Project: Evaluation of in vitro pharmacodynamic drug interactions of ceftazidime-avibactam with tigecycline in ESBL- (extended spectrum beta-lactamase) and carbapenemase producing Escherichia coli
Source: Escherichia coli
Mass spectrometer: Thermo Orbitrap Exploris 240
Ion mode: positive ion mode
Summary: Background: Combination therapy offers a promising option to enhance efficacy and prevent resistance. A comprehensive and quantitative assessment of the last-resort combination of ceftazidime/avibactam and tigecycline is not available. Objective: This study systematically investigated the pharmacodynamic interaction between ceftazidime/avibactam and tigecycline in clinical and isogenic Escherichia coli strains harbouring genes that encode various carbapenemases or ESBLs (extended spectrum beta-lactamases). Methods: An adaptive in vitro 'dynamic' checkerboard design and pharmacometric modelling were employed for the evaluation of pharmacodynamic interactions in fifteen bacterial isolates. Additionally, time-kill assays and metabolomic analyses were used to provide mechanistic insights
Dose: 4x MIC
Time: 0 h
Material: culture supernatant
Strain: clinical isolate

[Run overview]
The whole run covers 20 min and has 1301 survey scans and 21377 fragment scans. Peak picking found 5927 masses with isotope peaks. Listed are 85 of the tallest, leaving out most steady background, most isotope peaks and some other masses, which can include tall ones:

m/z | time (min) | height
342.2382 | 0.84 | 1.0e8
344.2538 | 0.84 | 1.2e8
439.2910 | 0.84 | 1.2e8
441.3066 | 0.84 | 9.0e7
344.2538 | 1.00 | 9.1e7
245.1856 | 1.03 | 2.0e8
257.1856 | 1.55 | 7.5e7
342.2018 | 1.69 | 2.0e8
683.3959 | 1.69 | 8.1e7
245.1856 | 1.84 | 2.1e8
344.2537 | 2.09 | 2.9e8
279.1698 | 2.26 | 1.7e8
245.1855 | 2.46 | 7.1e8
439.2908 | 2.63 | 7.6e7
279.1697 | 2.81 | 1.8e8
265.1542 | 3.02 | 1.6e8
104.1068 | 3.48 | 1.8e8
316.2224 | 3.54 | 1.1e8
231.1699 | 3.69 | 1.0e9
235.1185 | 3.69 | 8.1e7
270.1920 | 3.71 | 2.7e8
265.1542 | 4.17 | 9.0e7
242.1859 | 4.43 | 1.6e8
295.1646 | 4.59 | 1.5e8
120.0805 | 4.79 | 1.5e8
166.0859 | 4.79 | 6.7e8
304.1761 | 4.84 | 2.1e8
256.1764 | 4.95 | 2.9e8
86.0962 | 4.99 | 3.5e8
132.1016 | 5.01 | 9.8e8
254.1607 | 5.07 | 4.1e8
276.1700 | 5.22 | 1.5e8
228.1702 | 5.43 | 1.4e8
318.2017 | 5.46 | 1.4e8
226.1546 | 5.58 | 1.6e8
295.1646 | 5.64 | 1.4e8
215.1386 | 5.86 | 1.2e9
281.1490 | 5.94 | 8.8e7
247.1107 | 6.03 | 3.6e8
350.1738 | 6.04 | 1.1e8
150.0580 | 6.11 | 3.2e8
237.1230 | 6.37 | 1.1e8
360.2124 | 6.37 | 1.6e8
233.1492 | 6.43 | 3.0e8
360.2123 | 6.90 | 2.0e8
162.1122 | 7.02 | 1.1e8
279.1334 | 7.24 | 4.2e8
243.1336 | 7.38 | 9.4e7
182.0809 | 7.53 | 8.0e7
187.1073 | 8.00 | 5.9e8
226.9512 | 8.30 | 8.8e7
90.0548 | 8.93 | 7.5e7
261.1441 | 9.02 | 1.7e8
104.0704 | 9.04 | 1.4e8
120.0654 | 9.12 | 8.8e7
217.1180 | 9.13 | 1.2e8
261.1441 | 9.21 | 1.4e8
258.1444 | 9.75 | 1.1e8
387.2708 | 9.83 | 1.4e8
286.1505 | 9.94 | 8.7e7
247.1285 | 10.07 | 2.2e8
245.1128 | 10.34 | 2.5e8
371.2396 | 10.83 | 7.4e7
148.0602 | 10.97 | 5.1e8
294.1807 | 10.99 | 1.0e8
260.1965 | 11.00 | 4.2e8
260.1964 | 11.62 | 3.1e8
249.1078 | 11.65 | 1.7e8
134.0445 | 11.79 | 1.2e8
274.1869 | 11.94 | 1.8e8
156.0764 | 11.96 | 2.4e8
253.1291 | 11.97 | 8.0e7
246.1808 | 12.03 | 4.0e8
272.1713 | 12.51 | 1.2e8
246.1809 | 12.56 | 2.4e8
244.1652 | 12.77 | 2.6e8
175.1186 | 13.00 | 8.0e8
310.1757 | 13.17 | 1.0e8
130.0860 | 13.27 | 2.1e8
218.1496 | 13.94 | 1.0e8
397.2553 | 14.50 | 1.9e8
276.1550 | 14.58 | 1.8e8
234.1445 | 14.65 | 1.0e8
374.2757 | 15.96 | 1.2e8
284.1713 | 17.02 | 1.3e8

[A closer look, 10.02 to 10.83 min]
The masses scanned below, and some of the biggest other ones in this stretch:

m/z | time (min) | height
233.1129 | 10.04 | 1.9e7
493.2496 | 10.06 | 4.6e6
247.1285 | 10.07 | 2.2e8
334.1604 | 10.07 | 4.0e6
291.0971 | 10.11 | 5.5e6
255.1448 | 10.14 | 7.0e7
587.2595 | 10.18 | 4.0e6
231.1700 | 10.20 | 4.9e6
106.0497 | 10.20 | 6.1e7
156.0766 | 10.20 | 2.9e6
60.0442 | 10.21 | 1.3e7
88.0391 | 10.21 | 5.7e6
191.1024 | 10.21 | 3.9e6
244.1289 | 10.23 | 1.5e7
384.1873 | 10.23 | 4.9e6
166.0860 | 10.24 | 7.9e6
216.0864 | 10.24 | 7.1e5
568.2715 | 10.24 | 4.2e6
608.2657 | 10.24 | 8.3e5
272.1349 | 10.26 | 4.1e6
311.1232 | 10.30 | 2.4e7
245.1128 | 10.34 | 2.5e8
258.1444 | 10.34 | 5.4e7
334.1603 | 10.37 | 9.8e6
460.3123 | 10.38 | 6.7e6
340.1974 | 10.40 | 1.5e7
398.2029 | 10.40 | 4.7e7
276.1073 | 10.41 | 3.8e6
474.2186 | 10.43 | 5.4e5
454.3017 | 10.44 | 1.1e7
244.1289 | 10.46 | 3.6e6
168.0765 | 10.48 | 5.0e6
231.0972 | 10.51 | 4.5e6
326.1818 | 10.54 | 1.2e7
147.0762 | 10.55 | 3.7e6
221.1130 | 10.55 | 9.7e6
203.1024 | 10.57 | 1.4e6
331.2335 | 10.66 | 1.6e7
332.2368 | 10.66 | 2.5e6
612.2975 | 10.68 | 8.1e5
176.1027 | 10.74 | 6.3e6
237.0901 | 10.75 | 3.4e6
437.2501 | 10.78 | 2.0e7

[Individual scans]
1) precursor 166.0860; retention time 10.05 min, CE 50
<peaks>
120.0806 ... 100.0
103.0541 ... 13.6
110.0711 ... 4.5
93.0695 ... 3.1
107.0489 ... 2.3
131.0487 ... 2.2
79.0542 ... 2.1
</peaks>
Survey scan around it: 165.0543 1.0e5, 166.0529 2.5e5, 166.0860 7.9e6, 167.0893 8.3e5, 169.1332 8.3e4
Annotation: Fragments: 120.0806 C8H10N+, 103.0541 C8H7+. [M+H]+ of Phenylalanine (C9H11NO2); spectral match. NC(Cc1ccccc1)C(=O)O

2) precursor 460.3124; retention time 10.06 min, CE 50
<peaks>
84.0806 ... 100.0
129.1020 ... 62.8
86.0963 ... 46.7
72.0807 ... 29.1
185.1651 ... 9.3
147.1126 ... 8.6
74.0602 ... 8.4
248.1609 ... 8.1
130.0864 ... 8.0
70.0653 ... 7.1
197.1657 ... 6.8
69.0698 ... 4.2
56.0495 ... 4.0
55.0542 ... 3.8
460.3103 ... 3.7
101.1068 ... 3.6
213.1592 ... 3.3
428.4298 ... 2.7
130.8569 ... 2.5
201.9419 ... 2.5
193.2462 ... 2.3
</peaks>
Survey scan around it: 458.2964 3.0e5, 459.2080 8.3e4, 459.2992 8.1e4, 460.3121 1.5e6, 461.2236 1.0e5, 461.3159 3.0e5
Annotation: Assigned ions: 129.1020 C6H13N2O+, 86.0963 C5H12N+, 84.0806 C5H10N+, 72.0807 C4H10N+. Ion formula C21H42N5O6+; adduct and structure open. Confidence 1.00.

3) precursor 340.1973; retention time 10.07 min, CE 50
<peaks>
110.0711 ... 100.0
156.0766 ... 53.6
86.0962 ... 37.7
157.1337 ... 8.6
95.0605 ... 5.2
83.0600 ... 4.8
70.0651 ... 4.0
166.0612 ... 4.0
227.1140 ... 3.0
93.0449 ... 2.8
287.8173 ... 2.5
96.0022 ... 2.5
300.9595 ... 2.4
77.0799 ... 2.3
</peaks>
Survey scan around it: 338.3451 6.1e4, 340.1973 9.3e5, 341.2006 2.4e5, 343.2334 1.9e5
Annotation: Fragments: 157.1337 C8H17N2O+, 156.0766 C6H10N3O2+, 110.0711 C5H8N3+, 86.0962 C5H12N+. Ion C15H26N5O4+, likely [M+H]+ of C15H25N5O4; structure open. Confidence 1.00.
Candidates for C15H25N5O4 [M+H]+, with the chance of each:
  CCC(C)C(NC(=O)C(C)N)C(=O)NC(Cc1cnc[nH]1)C(=O)O 0.46
  CC(C)CC(NC(=O)C(C)N)C(=O)NC(Cc1cnc[nH]1)C(=O)O 0.05
  not listed 0.49

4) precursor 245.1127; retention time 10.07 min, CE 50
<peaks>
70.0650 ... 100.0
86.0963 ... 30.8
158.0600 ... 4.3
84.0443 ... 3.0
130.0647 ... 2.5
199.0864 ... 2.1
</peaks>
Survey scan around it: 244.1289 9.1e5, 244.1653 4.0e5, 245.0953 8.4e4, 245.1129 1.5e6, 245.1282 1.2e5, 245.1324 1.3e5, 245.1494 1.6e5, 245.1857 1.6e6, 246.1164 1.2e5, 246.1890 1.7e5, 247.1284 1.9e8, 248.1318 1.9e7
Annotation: Fragment formulas: 86.0963 C5H12N+, 70.0650 C4H8N+. Ion formula C10H17N2O5+; adduct and structure open. Confidence 1.00. Likely class: Carboxylic acids and derivatives. May be an in-source fragment.

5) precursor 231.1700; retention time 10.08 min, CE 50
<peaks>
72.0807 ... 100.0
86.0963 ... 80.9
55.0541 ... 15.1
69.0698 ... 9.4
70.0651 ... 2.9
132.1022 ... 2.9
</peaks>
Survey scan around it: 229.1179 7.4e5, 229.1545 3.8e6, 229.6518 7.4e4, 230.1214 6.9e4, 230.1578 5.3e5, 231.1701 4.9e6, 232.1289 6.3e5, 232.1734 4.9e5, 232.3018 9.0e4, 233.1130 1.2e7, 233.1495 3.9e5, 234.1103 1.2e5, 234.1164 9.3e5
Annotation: Fragment formulas: 132.1022 C6H14NO2+, 86.0963 C5H12N+, 72.0807 C4H10N+, 70.0651 C4H8N+, 55.0541 C4H7+. Neutral formula C11H22N2O3 ([M+H]+); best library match ValylIsoleucine, SMILES CCC(C)C(NC(=O)C(N)C(C)C)C(=O)O. Regioisomers cannot be ruled out by MS2.

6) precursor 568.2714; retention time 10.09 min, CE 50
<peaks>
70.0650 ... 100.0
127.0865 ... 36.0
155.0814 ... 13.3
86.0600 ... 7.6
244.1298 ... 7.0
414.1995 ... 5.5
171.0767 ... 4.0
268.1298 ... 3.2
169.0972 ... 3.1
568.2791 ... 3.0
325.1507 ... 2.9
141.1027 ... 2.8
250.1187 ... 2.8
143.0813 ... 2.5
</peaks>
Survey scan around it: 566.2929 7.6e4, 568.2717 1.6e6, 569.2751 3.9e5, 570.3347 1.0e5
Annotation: Fragment formulas: 127.0865 C6H11N2O+, 70.0650 C4H8N+. Ion C24H38N7O9+, likely [M+H]+ of C24H37N7O9; structure open. Confidence 1.00. Likely class: Polypeptides.
Candidates for C24H37N7O9 [M+H]+, with the chance of each:
  CC(NC(=O)C1CCCN1C(=O)CNC(=O)C1CC(O)CN1C(=O)C1CCCN1C(=O)CN)C(=O)NCC(=O)O (in silico) 0.18
  not listed 0.82

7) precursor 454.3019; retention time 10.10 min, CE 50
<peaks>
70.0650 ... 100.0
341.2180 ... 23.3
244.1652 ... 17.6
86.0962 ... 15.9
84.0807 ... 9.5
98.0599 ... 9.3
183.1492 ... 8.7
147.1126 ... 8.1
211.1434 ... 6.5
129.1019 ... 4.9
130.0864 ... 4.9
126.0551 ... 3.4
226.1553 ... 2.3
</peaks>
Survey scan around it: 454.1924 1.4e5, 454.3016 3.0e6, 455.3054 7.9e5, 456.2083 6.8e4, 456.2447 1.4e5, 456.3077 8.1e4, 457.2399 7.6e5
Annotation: Peaks explained: 341.2180 C16H29N4O4+, 244.1652 C11H22N3O3+, 98.0599 C5H8NO+, 86.0962 C5H12N+, 84.0807 C5H10N+, 70.0650 C4H8N+. Ion C22H40N5O5+, likely [M+H]+ of C22H39N5O5; structure open. Confidence 1.00. Likely class: Polypeptides.
Candidates for C22H39N5O5 [M+H]+, with the chance of each:
  CCC(C)C(N)C(=O)N1CCCC1C(=O)N1CCCC1C(=O)NC(CCCCN)C(=O)O (in silico) 0.20
  not listed 0.80

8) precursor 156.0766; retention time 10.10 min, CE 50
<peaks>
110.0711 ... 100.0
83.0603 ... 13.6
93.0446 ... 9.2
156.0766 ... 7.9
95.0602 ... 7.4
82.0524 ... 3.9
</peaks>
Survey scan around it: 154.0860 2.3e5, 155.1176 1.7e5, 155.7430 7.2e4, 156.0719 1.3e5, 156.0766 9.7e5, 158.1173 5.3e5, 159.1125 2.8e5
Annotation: Losses: CH2O2 (formic acid (or H2O + CO)) to 110.0711. Diagnostic: 110.0711 histidine immonium. histidine, C6H9N3O2, [M+H]+, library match (level 2). SMILES NC(Cc1cnc[nH]1)C(=O)O

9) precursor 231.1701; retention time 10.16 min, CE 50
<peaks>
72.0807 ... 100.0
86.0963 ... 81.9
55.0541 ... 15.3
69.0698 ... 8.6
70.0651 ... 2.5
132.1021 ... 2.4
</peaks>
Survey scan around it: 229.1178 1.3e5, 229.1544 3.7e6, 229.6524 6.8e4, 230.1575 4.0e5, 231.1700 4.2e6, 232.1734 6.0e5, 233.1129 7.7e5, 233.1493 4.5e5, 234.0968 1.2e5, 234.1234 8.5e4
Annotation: Assigned ions: 132.1021 C6H14NO2+, 86.0963 C5H12N+, 72.0807 C4H10N+, 70.0651 C4H8N+, 55.0541 C4H7+. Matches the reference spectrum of ValylIsoleucine. Formula C11H22N2O3, ion [M+H]+, structure CCC(C)C(NC(=O)C(N)C(C)C)C(=O)O. Stereochemistry is not determined.

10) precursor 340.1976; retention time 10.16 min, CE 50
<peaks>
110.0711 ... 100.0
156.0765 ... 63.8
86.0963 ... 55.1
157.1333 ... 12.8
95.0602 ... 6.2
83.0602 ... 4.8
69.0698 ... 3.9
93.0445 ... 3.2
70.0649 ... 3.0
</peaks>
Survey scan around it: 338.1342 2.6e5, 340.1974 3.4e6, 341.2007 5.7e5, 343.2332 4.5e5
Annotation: Fragment formulas: 157.1333 C8H17N2O+, 156.0765 C6H10N3O2+, 110.0711 C5H8N3+, 86.0963 C5H12N+. Ion C15H26N5O4+, likely [M+H]+ of C15H25N5O4; structure open. Confidence 1.00.
Candidates for C15H25N5O4 [M+H]+, with the chance of each:
  CCC(C)C(NC(=O)C(C)N)C(=O)NC(Cc1cnc[nH]1)C(=O)O 0.46
  CC(C)CC(NC(=O)C(C)N)C(=O)NC(Cc1cnc[nH]1)C(=O)O 0.05
  not listed 0.49

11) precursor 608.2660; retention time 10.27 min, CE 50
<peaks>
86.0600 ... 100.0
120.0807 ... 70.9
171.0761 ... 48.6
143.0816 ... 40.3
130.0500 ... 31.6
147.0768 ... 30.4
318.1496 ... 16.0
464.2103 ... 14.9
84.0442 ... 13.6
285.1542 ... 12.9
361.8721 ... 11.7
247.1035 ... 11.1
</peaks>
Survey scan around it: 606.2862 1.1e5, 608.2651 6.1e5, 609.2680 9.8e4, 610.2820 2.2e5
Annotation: Assigned product ions: 171.0761 C7H11N2O3+, 143.0816 C6H11N2O2+, 120.0807 C8H10N+, 86.0600 C4H8NO+. Ion C26H38N7O10+, likely [M+H]+ of C26H37N7O10; structure open. Confidence 0.90.

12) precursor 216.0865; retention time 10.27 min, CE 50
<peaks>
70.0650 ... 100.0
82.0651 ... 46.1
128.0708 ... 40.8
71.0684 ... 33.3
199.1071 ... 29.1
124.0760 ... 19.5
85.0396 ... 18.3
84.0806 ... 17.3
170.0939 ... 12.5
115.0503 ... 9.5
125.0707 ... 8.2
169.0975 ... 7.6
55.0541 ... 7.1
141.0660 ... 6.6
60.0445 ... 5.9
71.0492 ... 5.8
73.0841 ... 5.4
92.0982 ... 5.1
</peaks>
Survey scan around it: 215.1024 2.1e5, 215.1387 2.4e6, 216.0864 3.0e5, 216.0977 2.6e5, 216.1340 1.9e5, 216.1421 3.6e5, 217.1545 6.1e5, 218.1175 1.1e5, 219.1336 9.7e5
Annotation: Fragment formulas: 128.0708 C6H10NO2+, 82.0651 C5H8N+, 70.0650 C4H8N+. Ion C9H14NO5+, likely [M+H]+ of C9H13NO5; structure open. Confidence 0.91.
Candidates for C9H13NO5 [M+H]+, with the chance of each:
  CC(=O)NC1(C(=O)O)CCC(C(=O)O)C1 (in silico) 0.05
  CC(=O)N1C(C(=O)O)CCCC1C(=O)O (in silico) 0.05
  not listed 0.90

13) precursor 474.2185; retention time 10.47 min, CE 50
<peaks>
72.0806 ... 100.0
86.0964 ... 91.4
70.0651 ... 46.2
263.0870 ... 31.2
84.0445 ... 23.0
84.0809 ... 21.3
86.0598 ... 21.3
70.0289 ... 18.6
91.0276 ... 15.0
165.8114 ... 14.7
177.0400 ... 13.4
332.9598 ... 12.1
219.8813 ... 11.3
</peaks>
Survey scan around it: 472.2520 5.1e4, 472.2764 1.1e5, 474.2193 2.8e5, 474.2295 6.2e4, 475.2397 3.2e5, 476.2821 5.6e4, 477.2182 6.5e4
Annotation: Ion C19H32N5O9+, likely [M+H]+ of C19H31N5O9; structure open. A better scan would help confirm this. Confidence 0.90.

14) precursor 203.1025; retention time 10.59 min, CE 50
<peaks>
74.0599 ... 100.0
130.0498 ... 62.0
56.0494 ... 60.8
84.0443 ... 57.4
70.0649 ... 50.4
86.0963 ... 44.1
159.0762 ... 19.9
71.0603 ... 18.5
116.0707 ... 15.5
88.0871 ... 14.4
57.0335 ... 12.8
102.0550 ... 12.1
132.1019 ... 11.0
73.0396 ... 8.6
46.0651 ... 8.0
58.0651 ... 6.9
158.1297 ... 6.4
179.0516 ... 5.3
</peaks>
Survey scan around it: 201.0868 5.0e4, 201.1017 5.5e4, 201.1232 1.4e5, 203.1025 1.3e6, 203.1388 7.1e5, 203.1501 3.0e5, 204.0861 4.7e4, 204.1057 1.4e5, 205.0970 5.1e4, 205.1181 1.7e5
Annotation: Fragments: 130.0498 C5H8NO3+, 86.0963 C5H12N+, 84.0443 C4H6NO+, 74.0599 C3H8NO+, 70.0649 C4H8N+, 56.0494 C3H6N+. Ion formula C8H15N2O4+; adduct and structure open. Confidence 1.00.

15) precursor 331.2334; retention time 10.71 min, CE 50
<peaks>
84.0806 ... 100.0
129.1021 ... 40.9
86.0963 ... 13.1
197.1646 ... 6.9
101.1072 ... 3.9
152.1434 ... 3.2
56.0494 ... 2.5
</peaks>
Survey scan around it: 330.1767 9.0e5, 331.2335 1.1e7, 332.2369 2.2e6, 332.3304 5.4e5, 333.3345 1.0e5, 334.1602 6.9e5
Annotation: Assigned product ions: 197.1646 C11H21N2O+, 129.1021 C6H13N2O+, 86.0963 C5H12N+, 84.0806 C5H10N+. Tentatively Lys-Ala-Leu, CC(C)CC(NC(=O)C(C)NC(=O)C(N)CCCCN)C(=O)O or a related isomer (C15H30N4O4, [M+H]+). Confidence 0.52.

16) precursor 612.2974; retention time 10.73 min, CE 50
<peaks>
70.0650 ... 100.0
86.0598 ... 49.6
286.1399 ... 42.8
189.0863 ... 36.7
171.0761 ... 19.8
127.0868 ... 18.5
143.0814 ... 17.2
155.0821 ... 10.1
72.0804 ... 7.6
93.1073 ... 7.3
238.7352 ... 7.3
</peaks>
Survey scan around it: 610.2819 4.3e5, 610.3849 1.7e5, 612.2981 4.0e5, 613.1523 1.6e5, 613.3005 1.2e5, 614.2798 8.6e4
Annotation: Best ion formula, uncertain: C26H42N7O10+. Confidence 0.78.

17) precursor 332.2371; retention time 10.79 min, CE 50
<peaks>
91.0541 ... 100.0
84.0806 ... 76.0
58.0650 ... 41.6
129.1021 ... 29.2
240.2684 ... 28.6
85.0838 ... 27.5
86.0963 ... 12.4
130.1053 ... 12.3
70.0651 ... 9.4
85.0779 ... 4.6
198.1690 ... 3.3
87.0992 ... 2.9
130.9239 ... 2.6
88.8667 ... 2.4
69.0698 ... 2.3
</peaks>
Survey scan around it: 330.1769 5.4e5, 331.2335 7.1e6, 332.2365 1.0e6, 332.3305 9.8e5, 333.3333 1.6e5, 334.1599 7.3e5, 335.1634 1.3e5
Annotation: Ion C15H31N4O4+, likely [M+H]+ of C15H30N4O4; structure open. What was isolated is the M+1 isotope of that ion. Confidence 0.93.

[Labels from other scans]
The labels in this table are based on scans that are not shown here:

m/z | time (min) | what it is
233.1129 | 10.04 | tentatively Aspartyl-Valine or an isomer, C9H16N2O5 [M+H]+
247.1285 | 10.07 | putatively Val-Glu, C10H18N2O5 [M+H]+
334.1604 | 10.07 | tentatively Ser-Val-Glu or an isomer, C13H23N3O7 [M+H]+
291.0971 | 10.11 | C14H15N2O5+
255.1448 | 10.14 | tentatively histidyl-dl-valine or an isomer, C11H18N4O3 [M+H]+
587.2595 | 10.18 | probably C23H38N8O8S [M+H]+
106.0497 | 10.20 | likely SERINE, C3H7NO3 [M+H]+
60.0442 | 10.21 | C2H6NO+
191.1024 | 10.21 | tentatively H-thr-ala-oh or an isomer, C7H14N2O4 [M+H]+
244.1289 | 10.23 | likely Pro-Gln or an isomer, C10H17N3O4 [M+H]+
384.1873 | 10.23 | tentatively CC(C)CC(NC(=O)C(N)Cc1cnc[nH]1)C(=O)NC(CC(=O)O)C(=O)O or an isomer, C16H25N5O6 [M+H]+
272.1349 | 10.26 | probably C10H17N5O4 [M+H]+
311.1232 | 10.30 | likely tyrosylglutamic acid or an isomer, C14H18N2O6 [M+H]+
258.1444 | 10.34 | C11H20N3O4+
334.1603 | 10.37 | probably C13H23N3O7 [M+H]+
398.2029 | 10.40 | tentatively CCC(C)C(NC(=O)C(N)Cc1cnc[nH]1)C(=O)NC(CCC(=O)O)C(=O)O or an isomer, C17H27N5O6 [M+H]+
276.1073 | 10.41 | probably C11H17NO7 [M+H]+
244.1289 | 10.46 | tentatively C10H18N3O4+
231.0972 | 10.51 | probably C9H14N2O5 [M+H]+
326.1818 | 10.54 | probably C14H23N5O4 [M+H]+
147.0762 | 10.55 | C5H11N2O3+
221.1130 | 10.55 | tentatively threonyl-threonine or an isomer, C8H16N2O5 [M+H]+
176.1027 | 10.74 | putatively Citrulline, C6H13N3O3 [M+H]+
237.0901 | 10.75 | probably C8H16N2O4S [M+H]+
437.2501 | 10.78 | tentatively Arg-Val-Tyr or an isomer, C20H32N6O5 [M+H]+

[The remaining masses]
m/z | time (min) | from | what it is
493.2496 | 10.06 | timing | probably [2M+H]+ of the molecule that gives 247.1285 (putatively Val-Glu)
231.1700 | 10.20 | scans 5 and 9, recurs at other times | putatively ValylIsoleucine or an isomer, C11H22N2O3 [M+H]+ (perhaps background, or a peak's tail)
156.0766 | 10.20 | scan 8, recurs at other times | putatively histidine, C6H9N3O2 [M+H]+ (perhaps background, or a peak's tail)
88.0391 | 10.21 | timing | probably [M+H-H2O]+ of the molecule that gives 106.0497 (likely SERINE)
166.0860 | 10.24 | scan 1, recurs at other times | putatively Phenylalanine, C9H11NO2 [M+H]+ (perhaps background, or a peak's tail)
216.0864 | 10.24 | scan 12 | probably C9H13NO5 [M+H]+
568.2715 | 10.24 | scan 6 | probably C24H37N7O9 [M+H]+
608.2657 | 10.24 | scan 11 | probably C26H37N7O10 [M+H]+
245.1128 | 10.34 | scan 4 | C10H17N2O5+
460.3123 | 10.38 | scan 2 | C21H42N5O6+
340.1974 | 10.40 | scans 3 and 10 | probably C15H25N5O4 [M+H]+
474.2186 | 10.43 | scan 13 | probably C19H31N5O9 [M+H]+
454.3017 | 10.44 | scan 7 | probably C22H39N5O5 [M+H]+
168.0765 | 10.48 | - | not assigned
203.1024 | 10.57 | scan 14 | C8H15N2O4+
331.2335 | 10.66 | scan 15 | tentatively Lys-Ala-Leu or an isomer, C15H30N4O4 [M+H]+
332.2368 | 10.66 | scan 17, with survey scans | probably an isotope peak of 331.2335
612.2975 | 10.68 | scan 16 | tentatively C26H42N7O10+

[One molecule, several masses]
- At 10.07 min, 2 masses probably come from one molecule, putatively Val-Glu (C10H18N2O5): 247.1285 [M+H]+ and 493.2496 [2M+H]+.
- At 10.20 min, 2 masses probably come from one molecule, likely SERINE (C3H7NO3): 106.0497 [M+H]+ and 88.0391 [M+H-H2O]+.